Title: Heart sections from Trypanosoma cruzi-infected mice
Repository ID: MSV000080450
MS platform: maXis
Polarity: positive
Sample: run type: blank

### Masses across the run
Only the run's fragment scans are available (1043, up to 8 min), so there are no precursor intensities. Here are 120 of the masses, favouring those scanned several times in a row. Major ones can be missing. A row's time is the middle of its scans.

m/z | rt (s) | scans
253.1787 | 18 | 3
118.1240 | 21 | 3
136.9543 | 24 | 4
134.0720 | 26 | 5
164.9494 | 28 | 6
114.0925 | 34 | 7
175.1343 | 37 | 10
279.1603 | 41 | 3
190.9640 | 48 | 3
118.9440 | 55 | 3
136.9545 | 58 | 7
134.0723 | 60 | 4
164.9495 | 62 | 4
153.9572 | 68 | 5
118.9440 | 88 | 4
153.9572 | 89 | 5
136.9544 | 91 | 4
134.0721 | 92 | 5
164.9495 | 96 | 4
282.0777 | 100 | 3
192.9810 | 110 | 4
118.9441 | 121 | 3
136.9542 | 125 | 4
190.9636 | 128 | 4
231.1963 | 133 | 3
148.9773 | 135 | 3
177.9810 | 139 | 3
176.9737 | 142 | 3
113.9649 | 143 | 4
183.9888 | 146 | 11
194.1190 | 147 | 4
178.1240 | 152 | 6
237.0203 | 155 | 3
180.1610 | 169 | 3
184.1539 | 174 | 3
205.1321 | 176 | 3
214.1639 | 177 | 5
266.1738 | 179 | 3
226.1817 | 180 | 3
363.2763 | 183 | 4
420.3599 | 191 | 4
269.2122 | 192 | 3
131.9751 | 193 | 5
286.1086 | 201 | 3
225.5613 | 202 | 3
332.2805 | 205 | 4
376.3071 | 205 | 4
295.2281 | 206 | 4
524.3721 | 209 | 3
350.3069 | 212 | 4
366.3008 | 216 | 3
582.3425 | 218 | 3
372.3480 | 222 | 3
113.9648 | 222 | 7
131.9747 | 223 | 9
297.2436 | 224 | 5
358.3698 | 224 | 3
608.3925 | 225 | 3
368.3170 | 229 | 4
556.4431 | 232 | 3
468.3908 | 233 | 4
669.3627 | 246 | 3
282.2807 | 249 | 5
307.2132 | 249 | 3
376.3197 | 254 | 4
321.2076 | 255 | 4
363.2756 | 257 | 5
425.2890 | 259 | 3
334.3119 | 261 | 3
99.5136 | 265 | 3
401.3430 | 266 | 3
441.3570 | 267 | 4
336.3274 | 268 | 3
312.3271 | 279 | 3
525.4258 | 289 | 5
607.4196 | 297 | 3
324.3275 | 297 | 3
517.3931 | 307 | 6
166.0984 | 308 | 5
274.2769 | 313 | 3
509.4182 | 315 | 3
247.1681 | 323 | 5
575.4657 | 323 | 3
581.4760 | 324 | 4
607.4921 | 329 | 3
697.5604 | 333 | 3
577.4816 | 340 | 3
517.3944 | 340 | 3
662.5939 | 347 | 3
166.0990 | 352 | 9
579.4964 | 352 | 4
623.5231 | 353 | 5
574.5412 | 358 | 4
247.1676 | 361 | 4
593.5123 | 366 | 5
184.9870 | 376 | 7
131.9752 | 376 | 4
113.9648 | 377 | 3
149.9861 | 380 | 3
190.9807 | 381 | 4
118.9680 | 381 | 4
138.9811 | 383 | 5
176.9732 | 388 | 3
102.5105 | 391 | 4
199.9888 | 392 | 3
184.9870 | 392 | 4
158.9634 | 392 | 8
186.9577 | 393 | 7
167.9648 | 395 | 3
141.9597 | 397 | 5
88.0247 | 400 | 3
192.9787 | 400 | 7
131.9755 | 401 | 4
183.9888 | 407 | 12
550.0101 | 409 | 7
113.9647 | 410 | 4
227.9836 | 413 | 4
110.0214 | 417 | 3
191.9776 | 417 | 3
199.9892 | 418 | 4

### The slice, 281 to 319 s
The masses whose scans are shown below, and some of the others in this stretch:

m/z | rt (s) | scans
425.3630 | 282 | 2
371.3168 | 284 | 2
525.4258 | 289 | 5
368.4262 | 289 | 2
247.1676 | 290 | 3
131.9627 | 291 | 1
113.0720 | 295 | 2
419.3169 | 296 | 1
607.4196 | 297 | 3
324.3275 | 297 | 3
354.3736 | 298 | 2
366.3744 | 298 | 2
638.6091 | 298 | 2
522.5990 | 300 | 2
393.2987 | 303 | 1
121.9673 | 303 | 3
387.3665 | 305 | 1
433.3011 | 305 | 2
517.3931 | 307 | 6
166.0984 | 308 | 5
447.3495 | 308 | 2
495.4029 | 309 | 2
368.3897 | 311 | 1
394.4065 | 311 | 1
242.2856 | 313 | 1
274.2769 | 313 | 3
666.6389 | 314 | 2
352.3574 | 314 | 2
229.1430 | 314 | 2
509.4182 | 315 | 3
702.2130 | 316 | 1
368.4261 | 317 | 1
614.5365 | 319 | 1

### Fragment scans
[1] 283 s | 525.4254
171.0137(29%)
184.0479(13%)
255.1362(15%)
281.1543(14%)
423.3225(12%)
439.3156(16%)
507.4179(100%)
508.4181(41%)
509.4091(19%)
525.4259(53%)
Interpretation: Neutral losses: H2O to 507.4179. No confident formula. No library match.

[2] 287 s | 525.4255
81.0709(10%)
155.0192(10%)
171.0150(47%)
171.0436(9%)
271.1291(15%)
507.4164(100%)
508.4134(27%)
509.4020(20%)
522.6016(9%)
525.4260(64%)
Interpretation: Tentative composition C30H57N2O5+.
Annotated peaks:
525.4260 = C30H57N2O5+ precursor
507.4164 = C30H55N2O4+ (H2O lost)
271.1291 = C12H19N2O5+
171.0436 = C11H7O2+
81.0709 = C6H9+

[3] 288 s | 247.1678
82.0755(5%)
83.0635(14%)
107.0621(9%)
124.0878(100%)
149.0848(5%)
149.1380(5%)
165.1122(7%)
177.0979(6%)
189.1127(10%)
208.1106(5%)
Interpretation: The ion is C12H19N6+. A better scan would help confirm this.
Annotated peaks:
189.1127 = C10H13N4+ (C2H6N2 lost)
165.1122 = C8H13N4+ (C4H6N2 lost)
124.0878 = C6H10N3+ (C6H9N3 lost)
107.0621 = C6H7N2+ (C6H12N4 lost)

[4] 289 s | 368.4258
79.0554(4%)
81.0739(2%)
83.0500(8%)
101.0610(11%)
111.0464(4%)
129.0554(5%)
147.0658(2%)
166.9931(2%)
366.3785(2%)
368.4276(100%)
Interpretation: Low-mass fragments fit 101.0610 C5H9O2+, 79.0554 C6H7+. No confident formula. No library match.

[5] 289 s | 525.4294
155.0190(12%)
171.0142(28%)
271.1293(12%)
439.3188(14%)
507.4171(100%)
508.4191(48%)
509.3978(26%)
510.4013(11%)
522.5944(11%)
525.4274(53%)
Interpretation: Neutral losses: H2O to 507.4171. No confident formula. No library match.

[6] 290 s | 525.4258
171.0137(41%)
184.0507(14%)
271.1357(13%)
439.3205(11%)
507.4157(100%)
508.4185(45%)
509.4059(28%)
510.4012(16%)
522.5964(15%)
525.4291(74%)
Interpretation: Neutral losses: H2O to 507.4157. No confident formula. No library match.

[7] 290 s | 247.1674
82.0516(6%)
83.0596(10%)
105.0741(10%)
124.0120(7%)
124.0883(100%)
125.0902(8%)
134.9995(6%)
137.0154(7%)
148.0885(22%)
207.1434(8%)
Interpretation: The ion is C12H19N6+.
Annotated peaks:
148.0885 = C8H10N3+ (C4H9N3 lost)
124.0883 = C6H10N3+ (C6H9N3 lost)
83.0596 = C4H7N2+ (C8H12N4 lost)

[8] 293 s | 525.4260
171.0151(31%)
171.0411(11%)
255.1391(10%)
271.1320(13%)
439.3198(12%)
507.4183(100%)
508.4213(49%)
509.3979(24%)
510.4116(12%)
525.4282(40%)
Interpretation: Neutral losses: H2O to 507.4183. No confident formula. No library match.

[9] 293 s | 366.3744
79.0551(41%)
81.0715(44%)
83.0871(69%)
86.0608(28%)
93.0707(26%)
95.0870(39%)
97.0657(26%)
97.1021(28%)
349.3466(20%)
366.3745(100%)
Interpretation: Ion C24H48NO+, likely [M+H]+ of C24H47NO; structure open.
Annotated peaks:
366.3745 = C24H48NO+ precursor
349.3466 = C24H45O+ (NH3 lost)
97.1021 = C7H13+
97.0657 = C6H9O+
95.0870 = C7H11+
93.0707 = C7H9+
86.0608 = C4H8NO+
83.0871 = C6H11+
81.0715 = C6H9+
79.0551 = C6H7+

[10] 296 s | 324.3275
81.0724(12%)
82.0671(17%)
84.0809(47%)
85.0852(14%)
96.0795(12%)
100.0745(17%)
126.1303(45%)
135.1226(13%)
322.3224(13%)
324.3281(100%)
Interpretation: Low-mass fragments fit 84.0809 C5H10N+. Possible markers: 84.0809 (lysine or pipecolate immonium). No confident formula. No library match.

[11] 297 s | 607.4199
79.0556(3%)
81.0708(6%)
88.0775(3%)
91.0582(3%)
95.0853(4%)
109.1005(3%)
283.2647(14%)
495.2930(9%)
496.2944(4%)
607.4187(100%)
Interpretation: Low-mass fragments fit 81.0708 C6H9+, 79.0556 C6H7+. No confident formula. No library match.

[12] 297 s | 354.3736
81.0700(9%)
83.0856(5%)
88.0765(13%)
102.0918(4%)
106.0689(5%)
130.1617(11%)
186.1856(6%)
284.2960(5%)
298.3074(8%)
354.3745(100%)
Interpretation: Low-mass fragments fit 88.0765 C4H10NO+, 83.0856 C6H11+. No confident formula. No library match.

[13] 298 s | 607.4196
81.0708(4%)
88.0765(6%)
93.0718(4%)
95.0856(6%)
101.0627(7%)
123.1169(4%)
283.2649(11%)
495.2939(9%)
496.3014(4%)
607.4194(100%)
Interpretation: Low-mass fragments fit 88.0765 C4H10NO+, 81.0708 C6H9+. No confident formula. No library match.

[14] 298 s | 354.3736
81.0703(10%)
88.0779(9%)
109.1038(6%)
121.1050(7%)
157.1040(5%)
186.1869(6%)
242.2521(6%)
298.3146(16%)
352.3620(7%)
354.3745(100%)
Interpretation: Low-mass fragments fit 81.0703 C6H9+. No confident formula. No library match.

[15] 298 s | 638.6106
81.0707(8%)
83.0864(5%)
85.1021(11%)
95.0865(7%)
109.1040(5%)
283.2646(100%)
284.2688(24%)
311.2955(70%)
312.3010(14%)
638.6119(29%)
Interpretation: The ion is C40H80NO4+.
Annotated peaks:
638.6119 = C40H80NO4+ precursor
311.2955 = C20H39O2+
283.2646 = C18H35O2+
95.0865 = C7H11+
85.1021 = C6H13+
83.0864 = C6H11+
81.0707 = C6H9+

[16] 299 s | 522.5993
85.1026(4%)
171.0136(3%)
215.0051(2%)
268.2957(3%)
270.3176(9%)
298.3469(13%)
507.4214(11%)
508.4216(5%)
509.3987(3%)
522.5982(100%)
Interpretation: Tentative composition C36H76N+.

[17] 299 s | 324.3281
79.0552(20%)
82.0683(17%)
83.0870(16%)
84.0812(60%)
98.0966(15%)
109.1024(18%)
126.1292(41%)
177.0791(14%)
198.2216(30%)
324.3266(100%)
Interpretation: Candidate ion formulas, none certain: C21H42NO+ 0.60. The first would be C21H41NO as [M+H]+. If C21H42NO+: peaks explained: 198.2216 C13H28N+, 126.1292 C8H16N+, 109.1024 C8H13+, 98.0966 C6H12N+, 84.0812 C5H10N+, 83.0870 C6H11+, 79.0552 C6H7+. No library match.

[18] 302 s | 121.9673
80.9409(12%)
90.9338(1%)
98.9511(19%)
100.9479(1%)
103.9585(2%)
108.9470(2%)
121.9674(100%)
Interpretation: Reads as inorganic or metal-containing ion.

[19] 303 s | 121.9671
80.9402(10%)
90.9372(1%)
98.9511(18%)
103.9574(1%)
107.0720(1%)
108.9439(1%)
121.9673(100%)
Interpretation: Reads as inorganic or metal-containing ion.

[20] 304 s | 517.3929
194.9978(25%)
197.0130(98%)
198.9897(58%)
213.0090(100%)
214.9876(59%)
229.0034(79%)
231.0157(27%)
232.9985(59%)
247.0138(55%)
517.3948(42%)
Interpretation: No confident formula. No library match.

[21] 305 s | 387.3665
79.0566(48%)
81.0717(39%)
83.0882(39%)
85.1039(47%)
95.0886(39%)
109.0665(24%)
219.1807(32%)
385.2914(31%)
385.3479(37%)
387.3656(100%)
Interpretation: Tentative composition C27H47O+. Another ion of the same compound would help confirm this. Some main peaks are unassigned, so the spectrum may be mixed.

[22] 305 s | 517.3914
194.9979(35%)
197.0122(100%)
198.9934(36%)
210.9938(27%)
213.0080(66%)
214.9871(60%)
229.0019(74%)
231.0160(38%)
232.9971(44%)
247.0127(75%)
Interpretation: No confident formula. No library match.

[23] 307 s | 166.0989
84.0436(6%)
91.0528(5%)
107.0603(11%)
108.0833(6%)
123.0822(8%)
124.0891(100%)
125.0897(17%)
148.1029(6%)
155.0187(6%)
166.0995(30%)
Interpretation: The ion is C8H12N3O+. A better scan would help confirm this.

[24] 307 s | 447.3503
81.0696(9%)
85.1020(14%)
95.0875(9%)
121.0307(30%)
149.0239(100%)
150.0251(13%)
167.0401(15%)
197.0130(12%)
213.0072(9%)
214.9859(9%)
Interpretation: Tentative composition C28H47O4+.
Annotated peaks:
149.0239 = C8H5O3+
85.1020 = C6H13+
81.0696 = C6H9+

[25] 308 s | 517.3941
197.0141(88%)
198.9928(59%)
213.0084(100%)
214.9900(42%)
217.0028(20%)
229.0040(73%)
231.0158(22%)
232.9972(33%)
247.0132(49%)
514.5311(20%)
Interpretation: No confident formula. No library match.

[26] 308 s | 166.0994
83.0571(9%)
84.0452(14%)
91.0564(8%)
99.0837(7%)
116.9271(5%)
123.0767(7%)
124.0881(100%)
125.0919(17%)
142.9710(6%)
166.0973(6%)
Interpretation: Ion C8H12N3O+, likely [M+H]+ of C8H11N3O; structure open. A better scan would help confirm this.
Annotated peaks:
166.0973 = C8H12N3O+ precursor
124.0881 = C6H10N3+ (C2H2O lost)
84.0452 = C4H6NO+ (C4H6N2 lost)
Ranked candidates for C8H11N3O [M+H]+:
N-(2,5-dimethylpyrimidin-4-yl)acetamide, CC(=O)Nc1nc(C)ncc1C (in silico) 0.07
CC(=O)Nc1cnc(C)nc1C (in silico) 0.03
CC(=O)Nc1nc(C)cnc1C (in silico) 0.03
not listed 0.87

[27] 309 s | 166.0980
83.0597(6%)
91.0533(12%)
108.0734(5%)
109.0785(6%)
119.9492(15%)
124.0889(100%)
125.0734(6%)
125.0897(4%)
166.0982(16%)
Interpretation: Ion C8H12N3O+, likely [M+H]+ of C8H11N3O; structure open.

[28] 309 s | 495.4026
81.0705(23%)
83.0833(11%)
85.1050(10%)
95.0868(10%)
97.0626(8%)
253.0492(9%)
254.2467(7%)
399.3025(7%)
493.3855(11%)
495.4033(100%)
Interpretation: Low-mass fragments fit 95.0868 C7H11+, 81.0705 C6H9+. No confident formula. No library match.

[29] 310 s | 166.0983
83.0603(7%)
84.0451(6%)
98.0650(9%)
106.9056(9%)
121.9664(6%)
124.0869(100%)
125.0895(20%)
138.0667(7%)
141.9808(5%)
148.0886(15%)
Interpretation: Ion C8H12N3O+, likely [M+H]+ of C8H11N3O; structure open.
Annotated peaks:
148.0886 = C8H10N3+ (H2O lost)
138.0667 = C6H8N3O+ (C2H4 lost)
124.0869 = C6H10N3+ (C2H2O lost)
84.0451 = C4H6NO+ (C4H6N2 lost)
83.0603 = C4H7N2+ (C4H5NO lost)
Ranked candidates for C8H11N3O [M+H]+:
N-(4,6-dimethylpyrimidin-2-yl)acetamide, CC(=O)Nc1nc(C)cc(C)n1 0.05
N-(2,5-dimethylpyrimidin-4-yl)acetamide, CC(=O)Nc1nc(C)ncc1C (in silico) 0.05
not listed 0.90

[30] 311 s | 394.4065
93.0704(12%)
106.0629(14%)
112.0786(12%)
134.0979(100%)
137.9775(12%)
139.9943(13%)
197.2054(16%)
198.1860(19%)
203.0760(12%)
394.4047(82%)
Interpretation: Low-mass fragments fit 93.0704 C7H9+. Candidate ion formulas, none certain: C26H52NO+ 0.38. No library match.

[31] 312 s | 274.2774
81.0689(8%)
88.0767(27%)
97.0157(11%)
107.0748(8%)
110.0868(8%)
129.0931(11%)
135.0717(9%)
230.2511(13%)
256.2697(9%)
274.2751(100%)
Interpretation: Low-mass fragments fit 88.0767 C4H10NO+. No confident formula. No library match.

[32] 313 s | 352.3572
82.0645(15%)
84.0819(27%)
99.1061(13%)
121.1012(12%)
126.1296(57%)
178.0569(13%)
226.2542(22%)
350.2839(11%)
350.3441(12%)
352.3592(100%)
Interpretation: Low-mass fragments fit 84.0819 C5H10N+. Possible markers: 84.0819 (lysine or pipecolate immonium). No confident formula. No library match.

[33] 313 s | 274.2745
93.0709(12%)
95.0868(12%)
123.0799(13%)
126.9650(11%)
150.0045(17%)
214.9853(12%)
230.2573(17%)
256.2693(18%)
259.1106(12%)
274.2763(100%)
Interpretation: Tentative composition C16H36NO2+. A better scan would help confirm this.

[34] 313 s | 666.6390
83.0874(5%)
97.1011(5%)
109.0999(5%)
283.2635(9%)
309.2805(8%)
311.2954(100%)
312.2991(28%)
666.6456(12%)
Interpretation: Tentative composition C42H84NO4+.
Annotated peaks:
666.6456 = C42H84NO4+ precursor
311.2954 = C20H39O2+
309.2805 = C20H37O2+
283.2635 = C18H35O2+
109.0999 = C8H13+
97.1011 = C7H13+

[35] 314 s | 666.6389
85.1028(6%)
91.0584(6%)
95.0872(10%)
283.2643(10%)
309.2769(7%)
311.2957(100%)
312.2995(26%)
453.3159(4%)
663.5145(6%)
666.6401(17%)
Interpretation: Tentative composition C42H84NO4+.
Annotated peaks:
666.6401 = C42H84NO4+ precursor
311.2957 = C20H39O2+
309.2769 = C20H37O2+
283.2643 = C18H35O2+
95.0872 = C7H11+
85.1028 = C6H13+

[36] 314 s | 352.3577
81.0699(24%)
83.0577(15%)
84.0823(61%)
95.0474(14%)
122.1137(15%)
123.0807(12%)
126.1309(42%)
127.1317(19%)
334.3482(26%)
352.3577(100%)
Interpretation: Tentative composition C23H46NO+.

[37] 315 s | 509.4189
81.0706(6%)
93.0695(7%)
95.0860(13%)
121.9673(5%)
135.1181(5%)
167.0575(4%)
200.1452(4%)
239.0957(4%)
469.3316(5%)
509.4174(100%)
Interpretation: Low-mass fragments fit 135.1181 C10H15+, 95.0860 C7H11+, 81.0706 C6H9+. No confident formula. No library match.

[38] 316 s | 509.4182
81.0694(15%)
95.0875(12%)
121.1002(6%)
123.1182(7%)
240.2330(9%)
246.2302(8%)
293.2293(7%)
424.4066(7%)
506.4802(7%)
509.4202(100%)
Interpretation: Low-mass fragments fit 123.1182 C9H15+. No confident formula. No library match.

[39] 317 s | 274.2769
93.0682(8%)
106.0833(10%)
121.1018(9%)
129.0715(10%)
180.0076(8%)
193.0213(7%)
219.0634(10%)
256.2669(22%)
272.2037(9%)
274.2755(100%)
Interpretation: Tentative composition C16H36NO2+. A better scan would help confirm this.

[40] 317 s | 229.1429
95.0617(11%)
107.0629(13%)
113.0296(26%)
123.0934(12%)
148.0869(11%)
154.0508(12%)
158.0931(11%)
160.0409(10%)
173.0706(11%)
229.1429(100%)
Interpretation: Low-mass fragments fit 123.0934 C7H11N2+, 95.0617 C5H7N2+. No confident formula. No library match.

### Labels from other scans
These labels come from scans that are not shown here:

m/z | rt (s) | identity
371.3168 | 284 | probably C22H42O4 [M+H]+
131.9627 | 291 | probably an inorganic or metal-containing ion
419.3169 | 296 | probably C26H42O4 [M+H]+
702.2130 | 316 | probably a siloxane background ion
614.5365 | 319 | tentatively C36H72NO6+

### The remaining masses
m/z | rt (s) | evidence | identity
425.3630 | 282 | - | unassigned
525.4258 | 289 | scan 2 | tentatively C30H57N2O5+
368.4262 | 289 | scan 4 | unassigned
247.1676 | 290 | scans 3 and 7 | probably C12H19N6+
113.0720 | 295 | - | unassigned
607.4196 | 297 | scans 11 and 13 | unassigned
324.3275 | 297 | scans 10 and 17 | unassigned
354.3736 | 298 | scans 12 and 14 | unassigned
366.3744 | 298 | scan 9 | probably C24H47NO [M+H]+
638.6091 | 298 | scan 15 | C40H80NO4+
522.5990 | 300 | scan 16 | tentatively C36H76N+
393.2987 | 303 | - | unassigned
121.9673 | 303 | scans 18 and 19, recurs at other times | probably an inorganic or metal-containing ion (perhaps background, or a peak's tail)
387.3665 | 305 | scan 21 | tentatively C27H47O+ (the spectrum may be mixed)
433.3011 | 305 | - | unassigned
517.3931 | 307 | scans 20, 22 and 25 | unassigned
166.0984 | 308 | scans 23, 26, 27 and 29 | probably C8H11N3O [M+H]+
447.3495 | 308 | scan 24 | tentatively C28H47O4+
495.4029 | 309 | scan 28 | unassigned
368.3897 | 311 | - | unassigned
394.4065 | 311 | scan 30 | unassigned
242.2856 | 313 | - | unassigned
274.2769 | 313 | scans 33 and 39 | tentatively C16H36NO2+
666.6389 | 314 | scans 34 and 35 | tentatively C42H84NO4+
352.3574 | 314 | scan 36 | tentatively C23H46NO+
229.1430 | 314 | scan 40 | unassigned
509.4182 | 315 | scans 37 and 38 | unassigned
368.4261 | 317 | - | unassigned